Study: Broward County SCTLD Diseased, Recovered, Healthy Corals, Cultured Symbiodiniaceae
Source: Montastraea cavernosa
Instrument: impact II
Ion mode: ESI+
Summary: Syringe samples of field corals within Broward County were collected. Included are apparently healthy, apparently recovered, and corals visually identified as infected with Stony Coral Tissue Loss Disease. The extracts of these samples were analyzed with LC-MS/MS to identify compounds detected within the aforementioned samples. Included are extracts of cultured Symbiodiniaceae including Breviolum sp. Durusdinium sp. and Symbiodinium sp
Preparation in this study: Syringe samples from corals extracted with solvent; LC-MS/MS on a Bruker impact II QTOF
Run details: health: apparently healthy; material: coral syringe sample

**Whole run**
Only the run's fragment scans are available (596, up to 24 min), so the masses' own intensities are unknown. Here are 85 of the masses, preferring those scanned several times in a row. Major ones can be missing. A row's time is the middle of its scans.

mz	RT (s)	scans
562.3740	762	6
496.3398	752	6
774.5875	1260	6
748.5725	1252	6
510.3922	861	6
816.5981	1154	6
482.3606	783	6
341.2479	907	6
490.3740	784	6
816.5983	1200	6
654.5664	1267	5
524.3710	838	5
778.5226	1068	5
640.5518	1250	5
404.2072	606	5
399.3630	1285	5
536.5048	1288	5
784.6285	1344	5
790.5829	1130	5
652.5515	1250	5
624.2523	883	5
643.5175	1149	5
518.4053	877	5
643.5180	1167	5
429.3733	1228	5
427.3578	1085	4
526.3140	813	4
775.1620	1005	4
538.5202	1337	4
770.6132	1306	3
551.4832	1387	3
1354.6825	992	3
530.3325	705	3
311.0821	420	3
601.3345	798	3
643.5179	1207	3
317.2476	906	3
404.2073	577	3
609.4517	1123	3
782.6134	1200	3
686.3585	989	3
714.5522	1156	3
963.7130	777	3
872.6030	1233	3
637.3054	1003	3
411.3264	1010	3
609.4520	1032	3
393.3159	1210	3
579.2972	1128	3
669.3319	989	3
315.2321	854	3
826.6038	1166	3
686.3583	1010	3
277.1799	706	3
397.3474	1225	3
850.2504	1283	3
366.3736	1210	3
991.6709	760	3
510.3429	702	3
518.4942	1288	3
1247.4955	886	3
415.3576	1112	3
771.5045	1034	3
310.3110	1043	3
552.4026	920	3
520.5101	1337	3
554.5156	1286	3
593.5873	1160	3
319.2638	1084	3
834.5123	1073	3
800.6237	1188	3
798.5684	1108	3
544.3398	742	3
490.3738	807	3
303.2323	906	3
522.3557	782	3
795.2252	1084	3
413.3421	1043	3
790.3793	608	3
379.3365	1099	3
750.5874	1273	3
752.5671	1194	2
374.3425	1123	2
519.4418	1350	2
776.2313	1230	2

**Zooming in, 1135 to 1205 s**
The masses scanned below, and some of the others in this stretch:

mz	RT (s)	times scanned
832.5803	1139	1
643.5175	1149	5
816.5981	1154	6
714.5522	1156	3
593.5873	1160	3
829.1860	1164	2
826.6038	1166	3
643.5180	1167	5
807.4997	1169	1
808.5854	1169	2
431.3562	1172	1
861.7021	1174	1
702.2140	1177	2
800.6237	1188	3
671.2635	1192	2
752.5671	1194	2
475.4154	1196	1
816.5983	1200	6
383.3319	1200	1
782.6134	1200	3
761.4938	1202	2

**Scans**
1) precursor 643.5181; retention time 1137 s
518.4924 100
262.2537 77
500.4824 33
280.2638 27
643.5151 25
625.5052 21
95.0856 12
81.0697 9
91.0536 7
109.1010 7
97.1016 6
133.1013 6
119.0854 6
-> Tentatively CCCCCCCCCC=CCCC=CC(O)C(COP(=O)(O)CCN)NC(=O)CCCCCCCCCCCCCCC or a related isomer (C36H71N2O5P, [M+H]+). Estimated probability 0.58.
Assigned peaks:
m/z 643.5151 C36H72N2O5P+ (precursor)
m/z 625.5052 C36H70N2O4P+
m/z 518.4924 C34H64NO2+
m/z 500.4824 C34H62NO+
m/z 280.2638 C18H34NO+
m/z 262.2537 C18H32N+
m/z 133.1013 C10H13+
m/z 119.0854 C9H11+
m/z 109.1010 C8H13+
m/z 97.1016 C7H13+
m/z 95.0856 C7H11+
m/z 91.0536 C7H7+
m/z 81.0697 C6H9+

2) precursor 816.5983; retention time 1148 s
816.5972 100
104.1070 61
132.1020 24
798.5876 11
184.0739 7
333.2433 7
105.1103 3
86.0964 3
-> Neutral losses: H2O to 798.5876. Small ions: 132.1020 C6H14NO2+, 104.1070 C5H14NO+. Commonly read as 104.1070 (choline), though other structures fit.

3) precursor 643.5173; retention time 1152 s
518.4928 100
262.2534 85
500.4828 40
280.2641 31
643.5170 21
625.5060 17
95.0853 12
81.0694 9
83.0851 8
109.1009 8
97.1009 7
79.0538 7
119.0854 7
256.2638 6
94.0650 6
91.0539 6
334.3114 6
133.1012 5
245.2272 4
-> Tentatively CCCCCCCCCC=CCCC=CC(O)C(COP(=O)(O)CCN)NC(=O)CCCCCCCCCCCCCCC or a related isomer (C36H71N2O5P, [M+H]+). Estimated probability 0.58.
Assigned peaks:
m/z 643.5170 C36H72N2O5P+ (precursor)
m/z 625.5060 C36H70N2O4P+
m/z 518.4928 C34H64NO2+
m/z 500.4828 C34H62NO+
m/z 280.2641 C18H34NO+
m/z 262.2534 C18H32N+
m/z 256.2638 C16H34NO+
m/z 133.1012 C10H13+
m/z 119.0854 C9H11+
m/z 109.1009 C8H13+
m/z 97.1009 C7H13+
m/z 95.0853 C7H11+
m/z 94.0650 C6H8N+
m/z 91.0539 C7H7+
m/z 83.0851 C6H11+
m/z 81.0694 C6H9+
m/z 79.0538 C6H7+

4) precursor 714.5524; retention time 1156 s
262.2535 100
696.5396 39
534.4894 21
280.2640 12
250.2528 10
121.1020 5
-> Tentatively the lipid HexCer 34:2;O3 (C40H75NO9, [M+H]+). Estimated probability 0.59.
Assigned peaks:
m/z 696.5396 C40H74NO8+
m/z 534.4894 C34H64NO3+
m/z 280.2640 C18H34NO+
m/z 262.2535 C18H32N+
m/z 250.2528 C17H32N+

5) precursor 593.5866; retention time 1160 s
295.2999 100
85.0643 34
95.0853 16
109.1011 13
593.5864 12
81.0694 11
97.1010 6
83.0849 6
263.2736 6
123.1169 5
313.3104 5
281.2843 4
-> C39H77O3+ fits the precursor's mass; [M+H]+ of C39H76O3. Structure not assigned.
Assigned peaks:
m/z 593.5864 C39H77O3+ (precursor)
m/z 313.3104 C20H41O2+
m/z 295.2999 C20H39O+
m/z 281.2843 C19H37O+
m/z 263.2736 C19H35+
m/z 123.1169 C9H15+
m/z 109.1011 C8H13+
m/z 97.1010 C7H13+
m/z 95.0853 C7H11+
m/z 85.0643 C5H9O+
m/z 83.0849 C6H11+
m/z 81.0694 C6H9+

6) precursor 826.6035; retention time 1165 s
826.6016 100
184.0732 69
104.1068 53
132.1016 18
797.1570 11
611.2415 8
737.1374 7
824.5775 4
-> Small ions: 132.1016 C6H14NO2+, 104.1068 C5H14NO+. Commonly read as 104.1068 (choline), though other structures fit.

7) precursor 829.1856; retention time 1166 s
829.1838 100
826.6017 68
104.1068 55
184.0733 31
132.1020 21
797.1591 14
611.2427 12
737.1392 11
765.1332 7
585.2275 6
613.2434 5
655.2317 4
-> Neutral losses: CH4O to 797.1591. Small ions: 132.1020 C6H14NO2+, 104.1068 C5H14NO+. Commonly read as 104.1068 (choline), though other structures fit.

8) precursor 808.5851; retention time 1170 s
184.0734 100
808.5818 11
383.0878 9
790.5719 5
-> [M+H]+ of PC 38:5, C46H82NO8P (rule-based lipid annotation).
Assigned peaks:
m/z 808.5818 C46H83NO8P+ (precursor)
m/z 790.5719 C46H81NO7P+
m/z 383.0878 C17H20O8P+
m/z 184.0734 C5H15NO4P+

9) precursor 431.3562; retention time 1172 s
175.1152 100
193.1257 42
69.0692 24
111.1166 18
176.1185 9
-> Tentative formulas, best first: C25H51O3S+ 0.31. Small ions: 111.1166 C8H15+, 69.0692 C5H9+.

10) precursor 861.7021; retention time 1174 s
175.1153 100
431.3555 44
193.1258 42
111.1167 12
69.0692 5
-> Small ions: 111.1167 C8H15+, 69.0692 C5H9+.

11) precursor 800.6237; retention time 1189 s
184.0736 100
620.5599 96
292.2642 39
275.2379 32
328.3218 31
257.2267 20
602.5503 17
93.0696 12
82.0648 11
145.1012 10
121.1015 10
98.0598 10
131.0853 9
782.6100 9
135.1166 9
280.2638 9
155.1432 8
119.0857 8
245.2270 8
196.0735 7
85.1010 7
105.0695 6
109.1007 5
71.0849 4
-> Neutral losses: C6H12O6 to 620.5599. Small ions: 155.1432 C10H19O+, 145.1012 C11H13+, 135.1166 C10H15+, 131.0853 C10H11+, 121.1015 C9H13+, 119.0857 C9H11+, 109.1007 C8H13+, 105.0695 C8H9+, 98.0598 C5H8NO+, 93.0696 C7H9+, 85.1010 C6H13+, 82.0648 C5H8N+.

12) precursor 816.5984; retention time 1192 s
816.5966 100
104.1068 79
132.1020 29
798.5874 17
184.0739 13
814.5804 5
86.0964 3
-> Neutral losses: H2O to 798.5874. Small ions: 132.1020 C6H14NO2+, 104.1068 C5H14NO+. Commonly read as 104.1068 (choline), though other structures fit.

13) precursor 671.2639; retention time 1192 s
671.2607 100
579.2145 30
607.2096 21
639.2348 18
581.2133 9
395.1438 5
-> Tentative formulas, best first: C42H39O8+ 0.44. Neutral losses: CH4O to 639.2348.

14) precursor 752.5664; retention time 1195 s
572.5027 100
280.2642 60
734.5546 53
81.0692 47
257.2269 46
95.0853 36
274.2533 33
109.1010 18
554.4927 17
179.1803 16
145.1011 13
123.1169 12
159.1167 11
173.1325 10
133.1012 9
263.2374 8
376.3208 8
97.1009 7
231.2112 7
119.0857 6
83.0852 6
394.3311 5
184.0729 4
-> Tentatively the lipid HexCer 37:4;O3 (C43H77NO9, [M+H]+). Estimated probability 0.69.
Assigned peaks:
m/z 734.5546 C43H76NO8+
m/z 572.5027 C37H66NO3+
m/z 554.4927 C37H64NO2+
m/z 394.3311 C24H44NO3+
m/z 376.3208 C24H42NO2+
m/z 280.2642 C18H34NO+
m/z 274.2533 C19H32N+
m/z 263.2374 C18H31O+
m/z 257.2269 C19H29+
m/z 231.2112 C17H27+
m/z 173.1325 C13H17+
m/z 159.1167 C12H15+
m/z 145.1011 C11H13+
m/z 133.1012 C10H13+
m/z 123.1169 C9H15+
m/z 119.0857 C9H11+
m/z 109.1010 C8H13+
m/z 97.1009 C7H13+
m/z 95.0853 C7H11+
m/z 83.0852 C6H11+
m/z 81.0692 C6H9+

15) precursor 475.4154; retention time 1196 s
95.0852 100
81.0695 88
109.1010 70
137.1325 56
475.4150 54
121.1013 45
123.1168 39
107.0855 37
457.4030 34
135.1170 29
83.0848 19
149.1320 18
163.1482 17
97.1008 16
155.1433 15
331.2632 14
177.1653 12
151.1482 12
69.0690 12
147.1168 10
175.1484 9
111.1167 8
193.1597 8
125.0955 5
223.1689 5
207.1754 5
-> Composition C31H55O3+; not identified further. Estimated probability 0.98.
Assigned peaks:
m/z 475.4150 C31H55O3+ (precursor)
m/z 457.4030 C31H53O2+
m/z 331.2632 C22H35O2+
m/z 223.1689 C14H23O2+
m/z 175.1484 C13H19+
m/z 163.1482 C12H19+
m/z 155.1433 C10H19O+
m/z 151.1482 C11H19+
m/z 149.1320 C11H17+
m/z 147.1168 C11H15+
m/z 137.1325 C10H17+
m/z 135.1170 C10H15+
m/z 125.0955 C8H13O+
m/z 123.1168 C9H15+
m/z 121.1013 C9H13+
m/z 111.1167 C8H15+
m/z 109.1010 C8H13+
m/z 107.0855 C8H11+
m/z 97.1008 C7H13+
m/z 95.0852 C7H11+
m/z 83.0848 C6H11+
m/z 81.0695 C6H9+
m/z 69.0690 C5H9+

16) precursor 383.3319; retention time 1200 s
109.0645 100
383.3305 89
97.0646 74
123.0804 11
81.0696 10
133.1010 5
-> Composition C27H43O+; not identified further. Estimated probability 0.96.
Assigned peaks:
m/z 383.3305 C27H43O+ (precursor)
m/z 133.1010 C10H13+
m/z 123.0804 C8H11O+
m/z 109.0645 C7H9O+
m/z 97.0646 C6H9O+
m/z 81.0696 C6H9+
Candidates for C27H42O [M+H]+, with the chance of each:
CCC(C)C=CC(C)C1CCC2C3CCC4=CC(=O)CCC4(C)C3CCC12C, p=0.22
CCCCC=CC(C)C1CCC2C3CCC4=CC(=O)CCC4(C)C3CCC12C, p=0.10
C=C(CCCC(C)C)C1CCC2C3CCC4=CC(=O)CCC4(C)C3CCC12C, p=0.09
CC(=CCCC(C)C)C1CCC2C3CCC4=CC(=O)CCC4(C)C3CCC12C, p=0.09
CC(C)CCCC(C)C1CCC2C3=CCC4=CC(=O)CCC4(C)C3CCC21C, p=0.07
other, p=0.43

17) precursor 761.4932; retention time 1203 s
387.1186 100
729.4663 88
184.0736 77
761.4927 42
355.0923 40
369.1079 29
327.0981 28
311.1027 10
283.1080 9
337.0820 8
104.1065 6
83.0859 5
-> Neutral losses: CH4O to 729.4663. Small ions: 104.1065 C5H14NO+, 83.0859 C6H11+.

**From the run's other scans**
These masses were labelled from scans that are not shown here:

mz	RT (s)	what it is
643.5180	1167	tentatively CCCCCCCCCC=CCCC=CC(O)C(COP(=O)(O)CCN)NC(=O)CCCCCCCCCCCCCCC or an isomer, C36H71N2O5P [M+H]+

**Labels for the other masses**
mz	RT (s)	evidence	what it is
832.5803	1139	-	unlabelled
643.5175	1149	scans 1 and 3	tentatively CCCCCCCCCC=CCCC=CC(O)C(COP(=O)(O)CCN)NC(=O)CCCCCCCCCCCCCCC or an isomer, C36H71N2O5P [M+H]+
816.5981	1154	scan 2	unlabelled
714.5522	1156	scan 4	tentatively HexCer 34:2;O3, C40H75NO9 [M+H]+
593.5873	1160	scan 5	probably C39H76O3 [M+H]+
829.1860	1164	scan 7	unlabelled
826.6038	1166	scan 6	unlabelled
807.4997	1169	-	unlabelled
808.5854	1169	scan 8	PC 38:5, C46H82NO8P [M+H]+
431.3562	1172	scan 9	unlabelled
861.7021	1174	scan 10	unlabelled
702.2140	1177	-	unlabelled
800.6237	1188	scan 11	unlabelled
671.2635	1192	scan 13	unlabelled
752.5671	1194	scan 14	tentatively HexCer 37:4;O3, C43H77NO9 [M+H]+
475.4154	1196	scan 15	C31H55O3+
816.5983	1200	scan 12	unlabelled
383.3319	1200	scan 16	C27H43O+
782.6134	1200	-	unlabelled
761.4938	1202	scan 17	unlabelled